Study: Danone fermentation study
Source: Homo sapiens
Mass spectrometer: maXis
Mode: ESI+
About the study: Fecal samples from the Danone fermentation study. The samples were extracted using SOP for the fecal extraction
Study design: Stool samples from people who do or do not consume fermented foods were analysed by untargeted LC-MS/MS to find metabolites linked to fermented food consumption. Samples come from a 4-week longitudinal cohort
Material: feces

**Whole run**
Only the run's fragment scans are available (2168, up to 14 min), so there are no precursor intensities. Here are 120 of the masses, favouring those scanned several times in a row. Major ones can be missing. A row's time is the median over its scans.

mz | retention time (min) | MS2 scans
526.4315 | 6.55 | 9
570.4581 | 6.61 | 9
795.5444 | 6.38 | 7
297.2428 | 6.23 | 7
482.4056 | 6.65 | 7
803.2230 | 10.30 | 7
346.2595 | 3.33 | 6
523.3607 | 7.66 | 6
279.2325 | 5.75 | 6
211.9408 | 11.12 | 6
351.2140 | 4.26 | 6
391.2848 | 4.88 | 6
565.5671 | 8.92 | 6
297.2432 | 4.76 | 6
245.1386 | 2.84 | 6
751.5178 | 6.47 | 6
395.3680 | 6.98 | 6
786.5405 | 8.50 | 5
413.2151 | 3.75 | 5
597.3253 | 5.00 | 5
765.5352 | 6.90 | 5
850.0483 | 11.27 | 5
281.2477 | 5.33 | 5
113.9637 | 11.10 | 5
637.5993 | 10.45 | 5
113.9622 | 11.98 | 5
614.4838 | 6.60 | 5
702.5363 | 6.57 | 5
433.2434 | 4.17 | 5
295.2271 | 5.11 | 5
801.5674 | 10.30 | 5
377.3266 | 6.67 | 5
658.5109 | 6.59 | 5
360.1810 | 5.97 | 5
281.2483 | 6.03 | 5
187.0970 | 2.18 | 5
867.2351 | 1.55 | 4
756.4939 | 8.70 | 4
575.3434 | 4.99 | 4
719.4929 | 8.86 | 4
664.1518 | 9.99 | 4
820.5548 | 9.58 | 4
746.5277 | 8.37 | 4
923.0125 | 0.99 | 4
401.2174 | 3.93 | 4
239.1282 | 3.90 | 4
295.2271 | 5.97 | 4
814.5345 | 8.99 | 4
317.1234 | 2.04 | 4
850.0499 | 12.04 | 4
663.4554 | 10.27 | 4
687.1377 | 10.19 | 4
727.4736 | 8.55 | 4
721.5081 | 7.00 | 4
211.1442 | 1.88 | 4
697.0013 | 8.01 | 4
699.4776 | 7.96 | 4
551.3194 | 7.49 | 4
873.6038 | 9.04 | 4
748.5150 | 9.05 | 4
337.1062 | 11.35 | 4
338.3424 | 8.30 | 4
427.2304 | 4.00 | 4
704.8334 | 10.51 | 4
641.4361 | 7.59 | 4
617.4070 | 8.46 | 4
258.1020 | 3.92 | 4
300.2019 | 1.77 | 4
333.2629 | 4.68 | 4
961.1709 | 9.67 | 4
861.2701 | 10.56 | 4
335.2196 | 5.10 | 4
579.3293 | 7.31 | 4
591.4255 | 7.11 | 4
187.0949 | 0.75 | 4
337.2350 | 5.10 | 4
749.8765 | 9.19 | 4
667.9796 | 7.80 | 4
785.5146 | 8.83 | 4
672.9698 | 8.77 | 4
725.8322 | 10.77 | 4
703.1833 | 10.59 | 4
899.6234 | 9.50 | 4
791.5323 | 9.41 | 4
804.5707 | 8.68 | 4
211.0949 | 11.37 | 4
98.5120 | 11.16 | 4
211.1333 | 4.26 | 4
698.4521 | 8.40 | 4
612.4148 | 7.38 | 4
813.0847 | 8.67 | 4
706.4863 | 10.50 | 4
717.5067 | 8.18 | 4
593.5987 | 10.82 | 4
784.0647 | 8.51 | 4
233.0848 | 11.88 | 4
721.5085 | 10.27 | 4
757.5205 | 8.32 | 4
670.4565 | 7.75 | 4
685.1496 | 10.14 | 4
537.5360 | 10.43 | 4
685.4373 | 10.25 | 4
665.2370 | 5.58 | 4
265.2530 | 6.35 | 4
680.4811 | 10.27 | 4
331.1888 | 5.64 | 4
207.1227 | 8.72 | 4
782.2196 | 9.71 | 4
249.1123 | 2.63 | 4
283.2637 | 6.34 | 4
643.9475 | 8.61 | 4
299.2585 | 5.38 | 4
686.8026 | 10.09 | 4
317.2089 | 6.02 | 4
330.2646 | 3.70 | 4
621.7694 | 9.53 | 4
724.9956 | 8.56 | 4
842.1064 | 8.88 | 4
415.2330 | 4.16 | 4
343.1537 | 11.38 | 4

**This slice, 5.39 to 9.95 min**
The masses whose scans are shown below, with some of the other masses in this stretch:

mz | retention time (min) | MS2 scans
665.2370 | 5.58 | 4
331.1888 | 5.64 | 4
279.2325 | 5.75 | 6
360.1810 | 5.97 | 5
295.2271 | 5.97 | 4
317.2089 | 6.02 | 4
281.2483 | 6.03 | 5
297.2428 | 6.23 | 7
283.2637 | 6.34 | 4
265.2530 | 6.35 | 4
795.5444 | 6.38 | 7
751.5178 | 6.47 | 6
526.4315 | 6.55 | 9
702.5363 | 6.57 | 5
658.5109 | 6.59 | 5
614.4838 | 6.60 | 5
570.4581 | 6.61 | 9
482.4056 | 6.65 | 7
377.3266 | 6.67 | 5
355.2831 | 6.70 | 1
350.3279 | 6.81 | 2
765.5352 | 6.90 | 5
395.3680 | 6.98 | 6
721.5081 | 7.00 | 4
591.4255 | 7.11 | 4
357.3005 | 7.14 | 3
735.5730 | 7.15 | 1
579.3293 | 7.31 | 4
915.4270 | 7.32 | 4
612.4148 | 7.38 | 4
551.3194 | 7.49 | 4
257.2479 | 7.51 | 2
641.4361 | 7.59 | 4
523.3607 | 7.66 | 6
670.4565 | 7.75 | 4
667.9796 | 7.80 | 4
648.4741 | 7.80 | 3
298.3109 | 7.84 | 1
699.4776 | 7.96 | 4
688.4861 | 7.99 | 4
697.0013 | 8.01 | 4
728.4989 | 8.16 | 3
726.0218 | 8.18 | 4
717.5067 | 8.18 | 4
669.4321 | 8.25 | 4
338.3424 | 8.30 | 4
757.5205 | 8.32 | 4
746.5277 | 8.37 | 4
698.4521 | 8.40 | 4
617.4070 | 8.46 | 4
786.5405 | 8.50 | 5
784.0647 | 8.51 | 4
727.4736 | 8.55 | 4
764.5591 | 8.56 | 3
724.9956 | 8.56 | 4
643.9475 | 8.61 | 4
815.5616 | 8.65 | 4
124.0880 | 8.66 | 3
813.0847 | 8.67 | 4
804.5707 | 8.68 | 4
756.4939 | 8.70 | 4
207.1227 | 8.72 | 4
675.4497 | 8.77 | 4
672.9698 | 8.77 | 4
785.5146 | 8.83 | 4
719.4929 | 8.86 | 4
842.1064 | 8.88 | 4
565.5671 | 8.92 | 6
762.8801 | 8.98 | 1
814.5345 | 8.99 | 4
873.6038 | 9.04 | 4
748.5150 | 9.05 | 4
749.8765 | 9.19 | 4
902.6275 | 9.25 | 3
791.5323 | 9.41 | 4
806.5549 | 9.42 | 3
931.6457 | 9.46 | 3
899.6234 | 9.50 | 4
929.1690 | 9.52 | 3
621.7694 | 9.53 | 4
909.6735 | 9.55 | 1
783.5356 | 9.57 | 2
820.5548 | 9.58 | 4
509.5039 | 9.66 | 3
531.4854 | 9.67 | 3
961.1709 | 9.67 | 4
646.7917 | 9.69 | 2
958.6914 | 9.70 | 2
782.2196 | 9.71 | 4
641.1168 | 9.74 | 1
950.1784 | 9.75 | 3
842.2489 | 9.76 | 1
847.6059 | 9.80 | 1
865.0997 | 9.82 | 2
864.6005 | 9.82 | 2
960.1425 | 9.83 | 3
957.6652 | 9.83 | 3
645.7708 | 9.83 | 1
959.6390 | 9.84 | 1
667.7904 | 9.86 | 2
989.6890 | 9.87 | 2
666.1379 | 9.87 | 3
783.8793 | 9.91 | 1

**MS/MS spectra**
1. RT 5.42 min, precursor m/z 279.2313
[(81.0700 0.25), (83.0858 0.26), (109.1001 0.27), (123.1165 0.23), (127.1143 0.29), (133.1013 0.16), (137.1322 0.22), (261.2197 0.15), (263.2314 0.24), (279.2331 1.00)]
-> Ion formula probably C18H31O2+. This scan alone may not settle the call.

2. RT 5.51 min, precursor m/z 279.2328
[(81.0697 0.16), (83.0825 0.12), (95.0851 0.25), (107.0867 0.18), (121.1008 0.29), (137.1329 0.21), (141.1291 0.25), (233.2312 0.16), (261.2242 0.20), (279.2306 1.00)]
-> Ion formula C18H31O2+; adduct and structure open.

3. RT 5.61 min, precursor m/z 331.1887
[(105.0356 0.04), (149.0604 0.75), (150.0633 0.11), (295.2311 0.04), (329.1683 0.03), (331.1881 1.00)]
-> Ion formula probably C18H28NaO4+. This scan alone may not settle the call. (p = 0.84).
Fragment ions: 149.0604: C9H9O2+ (loss of C9H19NaO2) | 331.1881: C18H28NaO4+ precursor

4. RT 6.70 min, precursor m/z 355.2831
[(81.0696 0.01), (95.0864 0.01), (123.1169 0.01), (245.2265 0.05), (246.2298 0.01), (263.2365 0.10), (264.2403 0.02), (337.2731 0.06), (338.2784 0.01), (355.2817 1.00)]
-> Tentative: MG 18:2 (C21H38O4, [M+H]+). Class: monoacylglycerol.
Fragment ions: 81.0696: C6H9+ | 95.0864: C7H11+ | 123.1169: C9H15+ | 245.2265: C18H29+ | 263.2365: C18H31O+ (loss of C3H8O3) | 337.2731: C21H37O3+ (loss of H2O) | 355.2817: C21H39O4+ precursor

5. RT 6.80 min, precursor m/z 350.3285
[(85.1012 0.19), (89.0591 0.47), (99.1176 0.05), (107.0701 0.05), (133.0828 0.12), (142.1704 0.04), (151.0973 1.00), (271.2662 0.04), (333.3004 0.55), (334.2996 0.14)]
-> Ion formula probably C19H44NO4+. This scan alone may not settle the call. (p = 0.64).
Possible structures for C19H40O4 [M+NH4]+ (probability): 2-[2-(2-tridecoxyethoxy)ethoxy]ethanol, CCCCCCCCCCCCCOCCOCCOCCO: 27% | 2-[2-[2-(11-methyldodecoxy)ethoxy]ethoxy]ethanol, CC(C)CCCCCCCCCCOCCOCCOCCO: 4% | other: 69%
Fragment ions: 85.1012: C6H13+ | 99.1176: C7H15+ | 107.0701: C4H11O3+ | 151.0973: C6H15O4+ (loss of C13H29N) | 333.3004: C19H41O4+ (loss of NH3)

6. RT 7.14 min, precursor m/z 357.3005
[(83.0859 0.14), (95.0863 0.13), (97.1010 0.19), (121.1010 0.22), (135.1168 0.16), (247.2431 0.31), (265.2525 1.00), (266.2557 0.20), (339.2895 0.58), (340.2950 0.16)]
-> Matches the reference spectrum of MG 18:1: C21H40O4, ion [M+H]+. (monoacylglycerol).
Fragment ions: 83.0859: C6H11+ | 95.0863: C7H11+ | 97.1010: C7H13+ | 121.1010: C9H13+ | 135.1168: C10H15+ | 265.2525: C18H33O+ (loss of C3H8O3) | 339.2895: C21H39O3+ (loss of H2O)

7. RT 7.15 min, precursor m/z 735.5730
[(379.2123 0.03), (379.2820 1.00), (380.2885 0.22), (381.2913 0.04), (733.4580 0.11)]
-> Appears at about the same time as scan 6, and together they fit one molecule, C21H40O4, as [M+H]+ there and [2M+Na]+ here. That would make the ion C42H80NaO8+.
Fragment ions: 379.2820: C21H40NaO4+

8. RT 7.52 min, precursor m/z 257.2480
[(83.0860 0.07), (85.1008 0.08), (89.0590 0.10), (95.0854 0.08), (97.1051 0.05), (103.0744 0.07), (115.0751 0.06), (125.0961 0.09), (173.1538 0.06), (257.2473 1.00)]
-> Ion formula C16H33O2+; adduct and structure open. (p = 1.00).
Fragment ions: 83.0860: C6H11+ (loss of C10H22O2) | 85.1008: C6H13+ (loss of C10H20O2) | 95.0854: C7H11+ | 103.0744: C5H11O2+ (loss of C11H22) | 115.0751: C6H11O2+ (loss of C10H22) | 125.0961: C8H13O+ | 173.1538: C10H21O2+ (loss of C6H12) | 257.2473: C16H33O2+ precursor

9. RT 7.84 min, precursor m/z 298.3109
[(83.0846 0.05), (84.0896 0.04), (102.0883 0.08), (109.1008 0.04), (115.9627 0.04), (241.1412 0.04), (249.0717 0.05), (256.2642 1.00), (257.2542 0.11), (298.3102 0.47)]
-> Ion C19H40NO+, likely [M+H]+ of C19H39NO; structure open. (p = 0.97).
Possible structures for C19H39NO [M+H]+ (probability): Hexadecanoic acid propylamide, CCCCCCCCCCCCCCCC(=O)NCCC: 11% | Palmitoylisopropylamide, CCCCCCCCCCCCCCCC(=O)NC(C)C: 4% | other: 85%
Fragment ions: 83.0846: C6H11+ | 109.1008: C8H13+ | 256.2642: C16H34NO+ (loss of C3H6) | 298.3102: C19H40NO+ precursor

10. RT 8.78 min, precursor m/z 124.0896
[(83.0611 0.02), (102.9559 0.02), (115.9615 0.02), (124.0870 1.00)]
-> Ion formula probably C6H10N3+.

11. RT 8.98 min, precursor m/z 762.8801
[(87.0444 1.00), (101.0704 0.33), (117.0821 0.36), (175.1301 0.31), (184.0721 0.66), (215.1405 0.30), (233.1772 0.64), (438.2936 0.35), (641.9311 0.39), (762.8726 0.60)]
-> By mass alone: 101.0704 C4H9N2O+, 87.0444 C4H7O2+. Formula: undetermined. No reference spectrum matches.

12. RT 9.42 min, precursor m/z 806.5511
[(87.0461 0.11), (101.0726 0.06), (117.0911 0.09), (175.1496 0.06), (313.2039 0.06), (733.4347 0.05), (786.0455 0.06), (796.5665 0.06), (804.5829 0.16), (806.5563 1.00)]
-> By mass alone: 117.0911 C6H13O2+. Formula: undetermined. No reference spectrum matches.

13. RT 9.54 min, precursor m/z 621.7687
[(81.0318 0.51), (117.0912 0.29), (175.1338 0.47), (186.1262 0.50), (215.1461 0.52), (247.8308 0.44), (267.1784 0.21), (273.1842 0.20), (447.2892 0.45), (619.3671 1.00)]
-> By mass alone: 117.0912 C6H13O2+. Formula: undetermined. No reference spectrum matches.

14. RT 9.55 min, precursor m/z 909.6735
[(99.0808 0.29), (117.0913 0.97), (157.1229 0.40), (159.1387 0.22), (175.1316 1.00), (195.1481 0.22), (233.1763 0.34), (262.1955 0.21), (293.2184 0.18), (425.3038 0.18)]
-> By mass alone: 157.1229 C9H17O2+, 117.0913 C6H13O2+, 99.0808 C6H11O+. Formula: undetermined. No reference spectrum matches.

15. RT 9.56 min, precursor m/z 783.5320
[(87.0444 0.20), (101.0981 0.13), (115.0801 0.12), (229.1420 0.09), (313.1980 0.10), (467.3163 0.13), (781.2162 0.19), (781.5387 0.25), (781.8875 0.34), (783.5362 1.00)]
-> By mass alone: 87.0444 C4H7O2+. Formula: undetermined. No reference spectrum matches.

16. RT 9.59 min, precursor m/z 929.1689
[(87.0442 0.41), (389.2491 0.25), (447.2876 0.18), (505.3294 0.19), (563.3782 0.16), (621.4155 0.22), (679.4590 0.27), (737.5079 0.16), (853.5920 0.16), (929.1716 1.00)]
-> By mass alone: 87.0442 C4H7O2+. Formula: undetermined. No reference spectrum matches.

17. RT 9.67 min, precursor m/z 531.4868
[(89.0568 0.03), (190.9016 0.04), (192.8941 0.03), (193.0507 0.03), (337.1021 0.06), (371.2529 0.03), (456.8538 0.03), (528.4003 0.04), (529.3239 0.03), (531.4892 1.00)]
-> Ion formula probably C32H64N2NaO2+. This ion alone may not settle the call.

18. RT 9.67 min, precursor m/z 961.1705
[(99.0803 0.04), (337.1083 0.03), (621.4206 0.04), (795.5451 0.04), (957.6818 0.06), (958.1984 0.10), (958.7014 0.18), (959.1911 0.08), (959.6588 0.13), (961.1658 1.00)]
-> By mass alone: 99.0803 C6H11O+. Formula: undetermined. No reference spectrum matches.

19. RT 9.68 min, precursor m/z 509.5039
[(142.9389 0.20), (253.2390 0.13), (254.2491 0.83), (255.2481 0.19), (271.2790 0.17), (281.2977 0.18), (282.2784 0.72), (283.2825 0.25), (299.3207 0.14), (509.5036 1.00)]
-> Ion formula C32H65N2O2+; adduct and structure open. This scan alone may not settle the call.

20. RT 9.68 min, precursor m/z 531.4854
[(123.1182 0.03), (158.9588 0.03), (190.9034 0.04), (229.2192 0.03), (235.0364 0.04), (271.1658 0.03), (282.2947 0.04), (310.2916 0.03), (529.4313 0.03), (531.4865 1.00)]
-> Ion formula C32H64N2NaO2+; adduct and structure open. This ion alone may not settle the call.

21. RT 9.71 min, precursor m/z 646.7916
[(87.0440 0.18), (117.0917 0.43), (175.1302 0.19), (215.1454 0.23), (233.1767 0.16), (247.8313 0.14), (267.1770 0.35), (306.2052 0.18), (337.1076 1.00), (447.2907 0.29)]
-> By mass alone: 117.0917 C6H13O2+, 87.0440 C4H7O2+. Formula: undetermined. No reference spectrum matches.

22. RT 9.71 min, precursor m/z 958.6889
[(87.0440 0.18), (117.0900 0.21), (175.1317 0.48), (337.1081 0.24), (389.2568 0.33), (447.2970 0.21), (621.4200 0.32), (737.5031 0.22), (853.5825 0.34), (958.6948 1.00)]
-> By mass alone: 87.0440 C4H7O2+. Formula: undetermined. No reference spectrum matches.

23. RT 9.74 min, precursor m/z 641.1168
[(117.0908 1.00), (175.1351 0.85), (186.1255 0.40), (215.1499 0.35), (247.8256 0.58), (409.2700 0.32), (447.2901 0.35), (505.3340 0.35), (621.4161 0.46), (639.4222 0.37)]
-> Ion formula probably C30H25O16+. This scan alone may not settle the call. Much of the strong signal is not assigned to this ion.

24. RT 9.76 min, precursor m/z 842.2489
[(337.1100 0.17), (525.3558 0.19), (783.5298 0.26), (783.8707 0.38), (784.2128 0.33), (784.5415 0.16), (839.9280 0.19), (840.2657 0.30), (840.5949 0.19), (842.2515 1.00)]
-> Formula: undetermined. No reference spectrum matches.

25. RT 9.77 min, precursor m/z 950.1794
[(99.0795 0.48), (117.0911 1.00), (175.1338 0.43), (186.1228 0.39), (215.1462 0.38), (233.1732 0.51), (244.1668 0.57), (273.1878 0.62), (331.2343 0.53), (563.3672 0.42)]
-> By mass alone: 117.0911 C6H13O2+. Formula: undetermined. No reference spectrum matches.

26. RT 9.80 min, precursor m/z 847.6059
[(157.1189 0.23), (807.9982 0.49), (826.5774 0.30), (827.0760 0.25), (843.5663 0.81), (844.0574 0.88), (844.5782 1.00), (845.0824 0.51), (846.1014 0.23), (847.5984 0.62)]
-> Formula: undetermined. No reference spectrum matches.

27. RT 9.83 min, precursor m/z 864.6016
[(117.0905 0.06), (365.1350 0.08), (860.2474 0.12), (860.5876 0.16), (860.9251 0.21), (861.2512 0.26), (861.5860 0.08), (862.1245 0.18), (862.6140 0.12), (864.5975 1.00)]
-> Formula: undetermined. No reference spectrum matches.

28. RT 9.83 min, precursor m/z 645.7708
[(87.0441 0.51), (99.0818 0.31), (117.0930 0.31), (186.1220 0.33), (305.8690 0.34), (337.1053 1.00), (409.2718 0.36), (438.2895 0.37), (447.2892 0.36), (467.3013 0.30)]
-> By mass alone: 87.0441 C4H7O2+. Formula: undetermined. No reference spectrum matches.

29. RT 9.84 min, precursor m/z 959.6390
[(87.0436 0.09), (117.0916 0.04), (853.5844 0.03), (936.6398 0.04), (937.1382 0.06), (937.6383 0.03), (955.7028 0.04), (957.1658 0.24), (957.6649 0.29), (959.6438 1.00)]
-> By mass alone: 117.0916 C6H13O2+, 87.0436 C4H7O2+. Formula: undetermined. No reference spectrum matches.

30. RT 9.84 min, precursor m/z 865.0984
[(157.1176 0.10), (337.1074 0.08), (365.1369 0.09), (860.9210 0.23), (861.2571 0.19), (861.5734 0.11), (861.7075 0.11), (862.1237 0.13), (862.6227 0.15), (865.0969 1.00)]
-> Formula: undetermined. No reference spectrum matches.

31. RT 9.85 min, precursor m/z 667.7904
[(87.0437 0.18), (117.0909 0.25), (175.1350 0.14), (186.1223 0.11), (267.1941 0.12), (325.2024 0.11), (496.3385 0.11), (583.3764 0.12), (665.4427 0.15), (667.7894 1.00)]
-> Likely inorganic or metal-containing ion. This scan alone may not settle the call. (p = 0.77)

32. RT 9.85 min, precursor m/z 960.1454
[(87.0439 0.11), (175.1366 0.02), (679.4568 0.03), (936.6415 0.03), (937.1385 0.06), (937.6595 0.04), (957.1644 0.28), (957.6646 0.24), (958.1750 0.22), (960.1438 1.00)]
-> By mass alone: 87.0439 C4H7O2+. Formula: undetermined. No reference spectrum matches.

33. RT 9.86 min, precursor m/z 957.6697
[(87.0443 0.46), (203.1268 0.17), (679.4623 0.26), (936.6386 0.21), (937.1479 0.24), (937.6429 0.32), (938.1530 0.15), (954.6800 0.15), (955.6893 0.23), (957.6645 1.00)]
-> By mass alone: 87.0443 C4H7O2+. Formula: undetermined. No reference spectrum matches.

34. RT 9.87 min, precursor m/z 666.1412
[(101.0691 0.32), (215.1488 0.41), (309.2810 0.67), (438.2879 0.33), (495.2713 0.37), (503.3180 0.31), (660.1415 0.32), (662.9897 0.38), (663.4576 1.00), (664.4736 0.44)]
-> Likely inorganic or metal-containing ion. This scan alone may not settle the call. (p = 0.77)

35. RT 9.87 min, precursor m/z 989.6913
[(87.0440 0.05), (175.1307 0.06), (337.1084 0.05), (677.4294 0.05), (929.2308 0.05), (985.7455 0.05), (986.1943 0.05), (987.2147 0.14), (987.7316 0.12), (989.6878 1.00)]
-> By mass alone: 87.0440 C4H7O2+. Formula: undetermined. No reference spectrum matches.

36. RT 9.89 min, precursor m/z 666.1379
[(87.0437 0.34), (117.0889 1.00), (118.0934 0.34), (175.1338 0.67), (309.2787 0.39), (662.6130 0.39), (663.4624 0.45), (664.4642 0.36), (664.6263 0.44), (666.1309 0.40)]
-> Likely inorganic or metal-containing ion. This scan alone may not settle the call. (p = 0.75)

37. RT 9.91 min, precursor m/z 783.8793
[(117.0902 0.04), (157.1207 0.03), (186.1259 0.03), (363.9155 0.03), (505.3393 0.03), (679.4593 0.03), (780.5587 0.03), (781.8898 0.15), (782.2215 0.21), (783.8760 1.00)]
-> Formula: undetermined. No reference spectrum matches.

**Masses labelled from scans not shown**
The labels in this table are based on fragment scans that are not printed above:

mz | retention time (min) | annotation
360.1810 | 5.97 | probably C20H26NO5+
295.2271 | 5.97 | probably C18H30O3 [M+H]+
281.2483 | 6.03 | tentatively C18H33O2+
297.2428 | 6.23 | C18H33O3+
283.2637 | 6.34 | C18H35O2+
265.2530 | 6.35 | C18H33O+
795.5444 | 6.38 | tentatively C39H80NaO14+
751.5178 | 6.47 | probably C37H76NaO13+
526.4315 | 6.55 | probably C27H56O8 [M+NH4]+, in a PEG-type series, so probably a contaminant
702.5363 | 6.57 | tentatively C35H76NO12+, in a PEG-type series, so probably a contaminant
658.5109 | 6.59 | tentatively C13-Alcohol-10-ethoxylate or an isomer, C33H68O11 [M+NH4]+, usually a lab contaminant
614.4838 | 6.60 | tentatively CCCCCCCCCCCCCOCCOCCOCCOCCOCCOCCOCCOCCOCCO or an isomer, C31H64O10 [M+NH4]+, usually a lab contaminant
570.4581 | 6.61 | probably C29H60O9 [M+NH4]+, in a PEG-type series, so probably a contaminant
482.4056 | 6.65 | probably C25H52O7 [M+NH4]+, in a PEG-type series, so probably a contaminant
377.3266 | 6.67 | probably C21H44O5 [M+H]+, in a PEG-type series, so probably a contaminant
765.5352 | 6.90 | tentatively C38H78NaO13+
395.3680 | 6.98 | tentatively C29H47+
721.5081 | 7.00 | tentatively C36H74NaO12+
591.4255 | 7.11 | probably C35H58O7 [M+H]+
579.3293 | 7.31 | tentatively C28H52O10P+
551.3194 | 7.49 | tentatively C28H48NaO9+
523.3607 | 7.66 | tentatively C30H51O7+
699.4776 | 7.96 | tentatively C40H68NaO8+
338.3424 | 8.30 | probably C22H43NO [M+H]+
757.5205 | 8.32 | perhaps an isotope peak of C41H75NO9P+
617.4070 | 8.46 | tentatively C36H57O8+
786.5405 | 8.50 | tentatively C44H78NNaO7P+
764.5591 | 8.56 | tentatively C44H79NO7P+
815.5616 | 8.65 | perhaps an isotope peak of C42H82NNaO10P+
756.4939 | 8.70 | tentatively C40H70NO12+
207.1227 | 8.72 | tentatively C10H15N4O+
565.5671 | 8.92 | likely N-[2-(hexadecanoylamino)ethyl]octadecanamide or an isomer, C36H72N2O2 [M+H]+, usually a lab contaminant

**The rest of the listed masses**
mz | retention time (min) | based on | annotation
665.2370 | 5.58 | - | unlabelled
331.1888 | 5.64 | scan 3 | tentatively C18H28NaO4+
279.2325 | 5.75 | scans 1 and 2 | tentatively C18H31O2+
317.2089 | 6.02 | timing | probably [M+Na]+ of the molecule that gives 295.2271 (C18H30O3)
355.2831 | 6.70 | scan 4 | tentatively MG 18:2 or an isomer, C21H38O4 [M+H]+
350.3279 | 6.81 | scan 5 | tentatively C19H44NO4+
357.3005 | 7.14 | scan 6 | putatively MG 18:1, C21H40O4 [M+H]+
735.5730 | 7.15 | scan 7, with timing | probably [2M+Na]+ of the molecule that gives 357.3005 (putatively MG 18:1)
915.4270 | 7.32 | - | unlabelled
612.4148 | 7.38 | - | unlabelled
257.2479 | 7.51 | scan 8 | C16H33O2+
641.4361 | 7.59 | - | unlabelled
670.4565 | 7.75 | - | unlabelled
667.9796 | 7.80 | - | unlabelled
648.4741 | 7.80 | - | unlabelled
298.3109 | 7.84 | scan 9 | probably C19H39NO [M+H]+
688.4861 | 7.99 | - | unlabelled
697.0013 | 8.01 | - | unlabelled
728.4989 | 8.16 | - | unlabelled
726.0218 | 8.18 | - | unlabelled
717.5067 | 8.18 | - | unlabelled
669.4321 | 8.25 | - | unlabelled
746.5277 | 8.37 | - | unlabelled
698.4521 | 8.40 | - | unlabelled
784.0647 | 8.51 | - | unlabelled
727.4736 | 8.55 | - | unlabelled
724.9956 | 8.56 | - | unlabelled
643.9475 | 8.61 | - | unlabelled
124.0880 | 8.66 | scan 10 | tentatively C6H10N3+
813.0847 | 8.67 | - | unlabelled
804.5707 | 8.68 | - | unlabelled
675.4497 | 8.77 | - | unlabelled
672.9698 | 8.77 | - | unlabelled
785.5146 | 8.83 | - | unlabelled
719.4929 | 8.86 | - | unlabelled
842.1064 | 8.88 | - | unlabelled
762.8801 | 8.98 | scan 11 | unlabelled
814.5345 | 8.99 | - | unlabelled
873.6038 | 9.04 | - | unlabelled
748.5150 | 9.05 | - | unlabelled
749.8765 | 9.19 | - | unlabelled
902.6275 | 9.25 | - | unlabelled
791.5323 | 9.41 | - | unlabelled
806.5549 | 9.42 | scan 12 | unlabelled
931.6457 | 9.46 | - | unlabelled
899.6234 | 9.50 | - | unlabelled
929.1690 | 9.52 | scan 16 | unlabelled
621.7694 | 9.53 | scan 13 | unlabelled
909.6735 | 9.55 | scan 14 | unlabelled
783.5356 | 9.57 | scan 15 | unlabelled
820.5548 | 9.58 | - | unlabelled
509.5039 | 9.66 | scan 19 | probably C32H65N2O2+
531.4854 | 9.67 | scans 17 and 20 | tentatively C32H64N2NaO2+
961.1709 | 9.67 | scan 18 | unlabelled
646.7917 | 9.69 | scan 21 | unlabelled
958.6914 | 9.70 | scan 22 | unlabelled
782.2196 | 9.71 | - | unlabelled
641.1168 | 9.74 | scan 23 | tentatively C30H25O16+ (the spectrum may be mixed)
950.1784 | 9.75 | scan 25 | unlabelled
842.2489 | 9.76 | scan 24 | unlabelled
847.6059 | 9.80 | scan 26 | unlabelled
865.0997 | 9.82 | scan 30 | unlabelled
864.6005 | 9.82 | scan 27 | unlabelled
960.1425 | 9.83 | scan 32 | unlabelled
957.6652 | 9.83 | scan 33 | unlabelled
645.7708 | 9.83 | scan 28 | unlabelled
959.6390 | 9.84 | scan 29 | unlabelled
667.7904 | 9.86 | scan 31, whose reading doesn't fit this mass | unlabelled
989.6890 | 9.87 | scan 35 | unlabelled
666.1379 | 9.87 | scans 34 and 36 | probably an inorganic or metal-containing ion
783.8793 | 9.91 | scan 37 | unlabelled

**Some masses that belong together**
- At 5.97 min, 2 masses probably come from one molecule, C18H30O3: 295.2271 [M+H]+ and 317.2089 [M+Na]+.
- At 7.14 min, 2 masses probably come from one molecule, putatively MG 18:1 (C21H40O4): 357.3005 [M+H]+ and 735.5730 [2M+Na]+.